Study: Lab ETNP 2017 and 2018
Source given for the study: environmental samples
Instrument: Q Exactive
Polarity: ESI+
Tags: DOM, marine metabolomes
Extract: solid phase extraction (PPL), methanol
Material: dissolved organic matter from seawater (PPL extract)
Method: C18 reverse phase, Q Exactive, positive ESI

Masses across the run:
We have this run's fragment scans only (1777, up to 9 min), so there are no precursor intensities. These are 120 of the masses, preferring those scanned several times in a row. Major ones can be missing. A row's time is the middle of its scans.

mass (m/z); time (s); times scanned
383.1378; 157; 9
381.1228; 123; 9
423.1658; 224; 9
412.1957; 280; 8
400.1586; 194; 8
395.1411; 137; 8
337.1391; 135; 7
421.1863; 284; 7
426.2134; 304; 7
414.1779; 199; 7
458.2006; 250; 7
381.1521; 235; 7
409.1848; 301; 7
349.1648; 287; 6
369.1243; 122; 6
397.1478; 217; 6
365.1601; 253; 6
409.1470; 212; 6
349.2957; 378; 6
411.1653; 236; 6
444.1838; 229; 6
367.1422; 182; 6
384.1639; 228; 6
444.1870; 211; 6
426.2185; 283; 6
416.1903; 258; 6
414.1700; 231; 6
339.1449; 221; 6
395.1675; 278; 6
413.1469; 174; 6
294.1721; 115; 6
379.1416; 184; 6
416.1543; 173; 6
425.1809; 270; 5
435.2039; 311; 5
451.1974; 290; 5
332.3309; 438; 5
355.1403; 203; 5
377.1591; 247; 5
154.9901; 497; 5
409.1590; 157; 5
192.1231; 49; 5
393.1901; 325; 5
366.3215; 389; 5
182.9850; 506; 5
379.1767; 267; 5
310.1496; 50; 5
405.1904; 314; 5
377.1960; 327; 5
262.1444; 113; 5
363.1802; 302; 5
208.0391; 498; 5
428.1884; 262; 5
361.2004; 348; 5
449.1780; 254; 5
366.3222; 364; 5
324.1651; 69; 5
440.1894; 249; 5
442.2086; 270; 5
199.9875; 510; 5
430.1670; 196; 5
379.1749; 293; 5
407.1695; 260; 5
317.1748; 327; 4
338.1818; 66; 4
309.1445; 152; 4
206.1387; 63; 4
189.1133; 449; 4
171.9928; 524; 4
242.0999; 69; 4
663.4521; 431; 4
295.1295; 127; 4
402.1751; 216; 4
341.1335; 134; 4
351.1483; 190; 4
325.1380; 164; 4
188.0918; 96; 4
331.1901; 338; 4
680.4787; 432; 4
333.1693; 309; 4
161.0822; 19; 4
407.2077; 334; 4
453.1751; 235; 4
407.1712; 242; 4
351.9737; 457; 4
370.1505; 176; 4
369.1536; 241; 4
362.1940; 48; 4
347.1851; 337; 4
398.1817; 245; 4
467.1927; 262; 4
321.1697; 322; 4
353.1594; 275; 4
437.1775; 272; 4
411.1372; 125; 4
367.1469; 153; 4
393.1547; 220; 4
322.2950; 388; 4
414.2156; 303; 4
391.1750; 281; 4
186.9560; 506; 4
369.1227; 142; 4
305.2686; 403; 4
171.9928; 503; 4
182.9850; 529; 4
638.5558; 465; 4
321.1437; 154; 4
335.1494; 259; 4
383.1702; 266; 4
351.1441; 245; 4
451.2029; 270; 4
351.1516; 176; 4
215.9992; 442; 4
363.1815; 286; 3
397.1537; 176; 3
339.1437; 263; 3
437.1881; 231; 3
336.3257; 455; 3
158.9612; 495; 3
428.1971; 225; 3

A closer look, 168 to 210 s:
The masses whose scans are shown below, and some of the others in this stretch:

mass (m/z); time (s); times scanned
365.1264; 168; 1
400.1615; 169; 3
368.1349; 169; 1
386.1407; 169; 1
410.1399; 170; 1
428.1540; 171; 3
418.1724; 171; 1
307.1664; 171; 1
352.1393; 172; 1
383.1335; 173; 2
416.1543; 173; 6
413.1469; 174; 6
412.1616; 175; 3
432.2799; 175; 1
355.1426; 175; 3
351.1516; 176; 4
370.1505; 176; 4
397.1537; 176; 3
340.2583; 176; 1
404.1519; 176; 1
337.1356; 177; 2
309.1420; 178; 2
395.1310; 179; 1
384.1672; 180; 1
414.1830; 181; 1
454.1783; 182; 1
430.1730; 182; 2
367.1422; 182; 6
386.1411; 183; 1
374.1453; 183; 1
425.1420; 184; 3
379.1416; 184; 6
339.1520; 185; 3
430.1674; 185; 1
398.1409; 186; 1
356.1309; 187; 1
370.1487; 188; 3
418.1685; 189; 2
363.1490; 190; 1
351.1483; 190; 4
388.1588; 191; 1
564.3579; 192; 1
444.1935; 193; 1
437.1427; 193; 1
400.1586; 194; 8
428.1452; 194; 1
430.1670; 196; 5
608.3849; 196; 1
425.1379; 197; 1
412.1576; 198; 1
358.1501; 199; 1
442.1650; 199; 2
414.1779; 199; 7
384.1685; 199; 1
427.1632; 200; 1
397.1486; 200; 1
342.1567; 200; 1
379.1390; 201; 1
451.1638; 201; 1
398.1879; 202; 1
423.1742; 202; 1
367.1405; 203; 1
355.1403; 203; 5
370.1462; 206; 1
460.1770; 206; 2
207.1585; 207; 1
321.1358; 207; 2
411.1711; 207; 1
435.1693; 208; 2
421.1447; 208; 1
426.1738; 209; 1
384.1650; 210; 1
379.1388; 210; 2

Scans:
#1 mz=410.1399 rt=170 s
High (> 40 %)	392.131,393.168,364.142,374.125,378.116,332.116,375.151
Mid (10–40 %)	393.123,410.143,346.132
No confident formula. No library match.

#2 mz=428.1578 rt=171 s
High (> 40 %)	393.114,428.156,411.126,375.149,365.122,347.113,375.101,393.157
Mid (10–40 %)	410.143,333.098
No confident formula. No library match.

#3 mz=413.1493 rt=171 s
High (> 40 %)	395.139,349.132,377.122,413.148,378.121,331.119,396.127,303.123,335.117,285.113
Probably not a sample metabolite as such: calcium adduct ion, CaC15H32NO7Cl+.

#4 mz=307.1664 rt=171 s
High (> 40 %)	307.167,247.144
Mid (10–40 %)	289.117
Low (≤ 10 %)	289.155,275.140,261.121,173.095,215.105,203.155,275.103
Ion formula probably C16H23N2O4+.
Peaks:
173.095: C12H13O+ (loss of C4H10N2O3)
203.155: C13H19N2+ (loss of C3H4O4)
247.144: C14H19N2O2+ (loss of C2H4O2)
289.155: C16H21N2O3+ (loss of H2O)
307.167: C16H23N2O4+ precursor

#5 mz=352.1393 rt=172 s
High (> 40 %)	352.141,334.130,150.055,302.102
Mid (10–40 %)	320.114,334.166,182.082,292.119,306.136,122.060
Ion C17H22NO7+, likely [M+H]+ of C17H21NO7; structure open.

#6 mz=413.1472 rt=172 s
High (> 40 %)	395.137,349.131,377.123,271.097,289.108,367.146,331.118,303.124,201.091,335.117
Probably not a sample metabolite as such: calcium adduct ion, CaC15H32NO7Cl+.

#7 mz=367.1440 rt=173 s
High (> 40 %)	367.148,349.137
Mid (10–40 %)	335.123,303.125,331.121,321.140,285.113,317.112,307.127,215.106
No confident formula. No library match.

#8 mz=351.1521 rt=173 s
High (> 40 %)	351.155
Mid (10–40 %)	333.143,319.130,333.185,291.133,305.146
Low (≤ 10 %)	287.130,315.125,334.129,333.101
Neutral losses: CH2O2 to 305.146. No confident formula. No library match.

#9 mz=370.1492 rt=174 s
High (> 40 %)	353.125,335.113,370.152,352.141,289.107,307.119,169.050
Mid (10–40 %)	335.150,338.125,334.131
Composition C17H24NO8+; not identified further. Another ion of the same compound would help confirm this.

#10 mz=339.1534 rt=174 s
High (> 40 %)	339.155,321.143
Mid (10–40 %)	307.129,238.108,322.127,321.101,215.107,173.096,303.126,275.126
Ion formula probably C16H23N2O6+. Another ion of the same compound would help confirm this.
Peaks:
173.096: C12H13O+ (loss of C4H10N2O5)
215.107: C14H15O2+ (loss of C2H8N2O4)
238.108: C12H16NO4+ (loss of C4H7NO2)
307.129: C15H19N2O5+ (loss of CH4O)
339.155: C16H23N2O6+ precursor

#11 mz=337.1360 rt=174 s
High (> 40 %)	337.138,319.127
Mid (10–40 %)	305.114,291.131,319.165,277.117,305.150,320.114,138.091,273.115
Neutral losses: CH2O2 to 291.131. Fragments with one fitting formula: 138.091 C8H12NO+. No confident formula. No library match.

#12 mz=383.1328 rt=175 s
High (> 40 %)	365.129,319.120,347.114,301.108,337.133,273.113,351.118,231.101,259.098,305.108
No confident formula. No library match.

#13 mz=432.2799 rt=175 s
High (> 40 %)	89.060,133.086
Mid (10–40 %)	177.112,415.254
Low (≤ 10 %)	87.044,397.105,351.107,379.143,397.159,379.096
[M+NH4]+ of C18H38O10, probably Nonaethylene glycol, OCCOCCOCCOCCOCCOCCOCCOCCOCCO. Class: Organooxygen compounds.
Candidates for C18H38O10 [M+NH4]+, with the chance of each:
86% Nonaethylene glycol, OCCOCCOCCOCCOCCOCCOCCOCCOCCO
14% none of these
Peaks:
87.044: C4H7O2+
89.060: C4H9O2+ (piece *CCOCCO)
133.086: C6H13O3+ (piece *CCOCCOCCO)
177.112: C8H17O4+ (piece *CCOCCOCCOCCO)
415.254: C18H39O10+ (loss of NH3)

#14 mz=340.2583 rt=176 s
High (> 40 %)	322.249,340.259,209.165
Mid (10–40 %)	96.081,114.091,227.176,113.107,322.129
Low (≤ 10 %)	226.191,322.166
Tentatively O=C1CCCCCNC(=O)CCCCCNC(=O)CCCCCN1 (C18H33N3O3, [M+H]+). Class: Lactams.
Candidates, with the chance of each:
68% O=C1CCCCCNC(=O)CCCCCNC(=O)CCCCCN1 as [M+H]+
3% 6-[6-(6-aminohexanoylamino)hexanoylamino]hexanoic acid, NCCCCCC(=O)NCCCCCC(=O)NCCCCCC(=O)O as [M+H-H2O]+
29% none of these
Peaks:
96.081: C6H10N+
113.107: C6H13N2+
114.091: C6H12NO+
209.165: C12H21N2O+ (loss of C6H13NO2)
226.191: C12H24N3O+ (loss of C6H10O2)
227.176: C12H23N2O2+ (loss of C6H11NO)
322.249: C18H32N3O2+ (loss of H2O)
340.259: C18H34N3O3+ precursor

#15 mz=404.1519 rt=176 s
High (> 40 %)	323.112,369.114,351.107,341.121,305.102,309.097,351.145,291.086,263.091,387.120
Reads as metal adduct ion.

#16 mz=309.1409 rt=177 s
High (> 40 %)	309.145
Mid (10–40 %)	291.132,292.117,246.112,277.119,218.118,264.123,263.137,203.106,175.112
Probably not a sample metabolite as such: calcium adduct ion, CaC10H27N3O3S+.

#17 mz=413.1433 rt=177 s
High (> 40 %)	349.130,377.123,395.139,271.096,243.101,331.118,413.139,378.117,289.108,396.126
Ion C19H25O10+, likely [M+H]+ of C19H24O10; structure open.
Peaks:
243.101: C15H15O3+ (loss of C4H10O7)
271.096: C16H15O4+
289.108: C16H17O5+ (loss of C3H8O5)
331.118: C18H19O6+
377.123: C19H21O8+ (loss of 2 H2O)

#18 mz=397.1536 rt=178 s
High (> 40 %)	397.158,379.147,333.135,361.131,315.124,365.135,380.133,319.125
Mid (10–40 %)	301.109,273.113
Probably not a sample metabolite as such: calcium adduct ion, CaC15H32NO6Cl+.

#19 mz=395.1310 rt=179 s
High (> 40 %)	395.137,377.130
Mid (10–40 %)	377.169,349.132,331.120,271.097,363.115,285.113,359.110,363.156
Neutral losses: 2 H2O to 359.110. No confident formula. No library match.

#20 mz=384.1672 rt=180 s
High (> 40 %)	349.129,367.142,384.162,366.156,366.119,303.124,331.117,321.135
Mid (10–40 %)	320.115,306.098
Neutral losses: H2O to 366.156. No confident formula. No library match.

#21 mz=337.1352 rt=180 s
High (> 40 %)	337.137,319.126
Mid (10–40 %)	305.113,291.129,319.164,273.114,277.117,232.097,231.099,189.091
Neutral losses: H2O to 319.126, CH2O2 to 291.129. No confident formula. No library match.

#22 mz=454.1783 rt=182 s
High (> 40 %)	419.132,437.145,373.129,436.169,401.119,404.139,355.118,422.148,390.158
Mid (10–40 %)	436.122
Neutral losses: H2O to 436.169. No confident formula. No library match.

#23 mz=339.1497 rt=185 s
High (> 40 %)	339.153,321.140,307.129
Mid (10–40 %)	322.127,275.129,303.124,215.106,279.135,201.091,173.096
Probably not a sample metabolite as such: calcium adduct ion, CaC11H29N3O4S+.

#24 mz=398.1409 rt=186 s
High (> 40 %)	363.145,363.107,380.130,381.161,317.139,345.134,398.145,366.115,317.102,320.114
Reads as metal adduct ion.

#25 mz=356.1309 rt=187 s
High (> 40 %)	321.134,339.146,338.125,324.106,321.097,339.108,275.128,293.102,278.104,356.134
Ion formula probably C16H22NO8+.

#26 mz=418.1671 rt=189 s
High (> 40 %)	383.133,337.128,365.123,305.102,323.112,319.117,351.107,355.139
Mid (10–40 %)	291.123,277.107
Reads as metal adduct ion.

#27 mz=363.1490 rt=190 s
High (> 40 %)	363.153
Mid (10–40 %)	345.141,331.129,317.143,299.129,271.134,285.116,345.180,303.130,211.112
Neutral losses: CH2O2 to 317.143. No confident formula. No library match.

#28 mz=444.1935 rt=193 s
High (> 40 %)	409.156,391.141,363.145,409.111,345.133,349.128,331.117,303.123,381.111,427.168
Neutral losses: NH3 to 427.168, H2O + NH3 to 409.156. No confident formula. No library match.

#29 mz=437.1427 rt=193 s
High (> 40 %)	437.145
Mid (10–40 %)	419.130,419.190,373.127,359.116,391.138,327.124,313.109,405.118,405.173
Ion formula probably C21H25O10+. A better scan would help confirm this.
Peaks:
327.124: C19H19O5+ (loss of C2H6O5)
373.127: C20H21O7+ (loss of CH2O2 + H2O)
391.138: C20H23O8+ (loss of CH2O2)
405.118: C20H21O9+ (loss of CH4O)
437.145: C21H25O10+ precursor

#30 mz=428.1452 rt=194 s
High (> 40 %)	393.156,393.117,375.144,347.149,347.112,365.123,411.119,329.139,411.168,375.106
Reads as metal adduct ion.

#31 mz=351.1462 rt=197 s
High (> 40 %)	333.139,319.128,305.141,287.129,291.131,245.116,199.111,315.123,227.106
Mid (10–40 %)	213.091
Neutral losses: CH2O2 to 305.141. No confident formula. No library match.

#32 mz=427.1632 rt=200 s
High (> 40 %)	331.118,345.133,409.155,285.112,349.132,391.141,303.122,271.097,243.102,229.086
Probably not a sample metabolite as such: calcium adduct ion, CaC16H34NO7Cl+.

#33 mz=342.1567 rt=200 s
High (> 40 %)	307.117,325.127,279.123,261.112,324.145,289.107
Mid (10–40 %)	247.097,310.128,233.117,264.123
Ion formula probably C17H20N5O3+. A better scan would help confirm this.
Peaks:
233.117: C14H17O3+ (loss of C3H3N5)
247.097: C15H11N4+
264.123: C15H14N5+ (loss of C2H6O3)
324.145: C17H18N5O2+ (loss of H2O)

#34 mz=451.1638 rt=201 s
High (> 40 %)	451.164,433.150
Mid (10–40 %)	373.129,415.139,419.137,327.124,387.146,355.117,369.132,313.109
Reads as metal adduct ion.

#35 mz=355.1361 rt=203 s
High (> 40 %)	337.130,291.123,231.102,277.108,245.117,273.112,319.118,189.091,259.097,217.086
Probably not a sample metabolite as such: calcium adduct ion, CaC15H27N2O3S+.

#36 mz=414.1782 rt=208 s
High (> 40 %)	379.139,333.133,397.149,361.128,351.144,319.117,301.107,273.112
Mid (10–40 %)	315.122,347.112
Reads as metal adduct ion. A better scan would help confirm this.

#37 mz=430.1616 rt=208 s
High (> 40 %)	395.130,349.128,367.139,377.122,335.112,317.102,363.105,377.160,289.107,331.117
No confident formula. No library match.

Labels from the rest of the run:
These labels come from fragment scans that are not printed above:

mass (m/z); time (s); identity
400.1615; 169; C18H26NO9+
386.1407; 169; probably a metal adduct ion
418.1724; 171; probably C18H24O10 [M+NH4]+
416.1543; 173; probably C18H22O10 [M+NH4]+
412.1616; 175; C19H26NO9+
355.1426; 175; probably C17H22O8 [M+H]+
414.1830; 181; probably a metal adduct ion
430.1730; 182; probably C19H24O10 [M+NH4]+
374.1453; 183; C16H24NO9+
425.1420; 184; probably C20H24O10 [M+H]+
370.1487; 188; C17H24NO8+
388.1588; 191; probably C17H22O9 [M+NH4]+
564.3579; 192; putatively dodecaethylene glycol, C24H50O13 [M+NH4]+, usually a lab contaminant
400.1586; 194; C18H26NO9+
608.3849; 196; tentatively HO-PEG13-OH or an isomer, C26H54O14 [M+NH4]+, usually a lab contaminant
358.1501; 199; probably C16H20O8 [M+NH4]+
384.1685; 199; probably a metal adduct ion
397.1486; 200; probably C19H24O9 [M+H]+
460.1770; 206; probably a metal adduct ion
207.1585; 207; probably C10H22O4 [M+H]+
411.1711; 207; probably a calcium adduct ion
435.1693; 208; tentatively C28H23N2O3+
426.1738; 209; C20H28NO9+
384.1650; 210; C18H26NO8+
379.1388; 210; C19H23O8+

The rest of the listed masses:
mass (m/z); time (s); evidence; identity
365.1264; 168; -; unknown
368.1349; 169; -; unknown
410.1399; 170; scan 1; unknown
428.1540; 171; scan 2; unknown
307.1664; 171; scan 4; tentatively C16H23N2O4+
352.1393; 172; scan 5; probably C17H21NO7 [M+H]+
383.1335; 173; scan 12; unknown
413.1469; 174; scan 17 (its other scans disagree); probably C19H24O10 [M+H]+
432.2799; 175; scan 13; likely Nonaethylene glycol, C18H38O10 [M+NH4]+, usually a lab contaminant
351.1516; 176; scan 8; unknown
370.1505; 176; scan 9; probably C17H24NO8+
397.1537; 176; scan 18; probably a calcium adduct ion
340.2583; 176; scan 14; tentatively O=C1CCCCCNC(=O)CCCCCNC(=O)CCCCCN1, C18H33N3O3 [M+H]+, usually a lab contaminant
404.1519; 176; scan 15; probably a metal adduct ion
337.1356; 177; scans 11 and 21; unknown
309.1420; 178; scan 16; probably a calcium adduct ion
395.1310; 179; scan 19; unknown
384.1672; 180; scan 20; unknown
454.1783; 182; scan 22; unknown
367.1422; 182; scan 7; unknown
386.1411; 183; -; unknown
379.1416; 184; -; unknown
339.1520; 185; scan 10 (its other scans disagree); tentatively C16H23N2O6+
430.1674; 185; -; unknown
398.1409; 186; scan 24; probably a metal adduct ion
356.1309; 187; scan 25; tentatively C16H22NO8+
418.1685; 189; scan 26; probably a metal adduct ion
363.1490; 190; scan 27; unknown
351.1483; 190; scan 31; unknown
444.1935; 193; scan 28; unknown
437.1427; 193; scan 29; tentatively C21H25O10+
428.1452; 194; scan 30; probably a metal adduct ion
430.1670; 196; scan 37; unknown
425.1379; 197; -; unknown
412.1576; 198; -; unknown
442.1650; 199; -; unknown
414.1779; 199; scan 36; probably a metal adduct ion
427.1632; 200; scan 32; probably a calcium adduct ion
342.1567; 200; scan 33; tentatively C17H20N5O3+
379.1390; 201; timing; probably [M+H-H2O]+ of the molecule that gives 397.1486 (C19H24O9)
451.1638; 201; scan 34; probably a metal adduct ion
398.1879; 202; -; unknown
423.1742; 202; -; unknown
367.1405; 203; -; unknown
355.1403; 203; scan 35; probably a calcium adduct ion
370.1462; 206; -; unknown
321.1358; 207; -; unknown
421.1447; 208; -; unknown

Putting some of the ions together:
- At 200 s, 2 masses probably come from one molecule, C19H24O9: 397.1486 [M+H]+ and 379.1390 [M+H-H2O]+.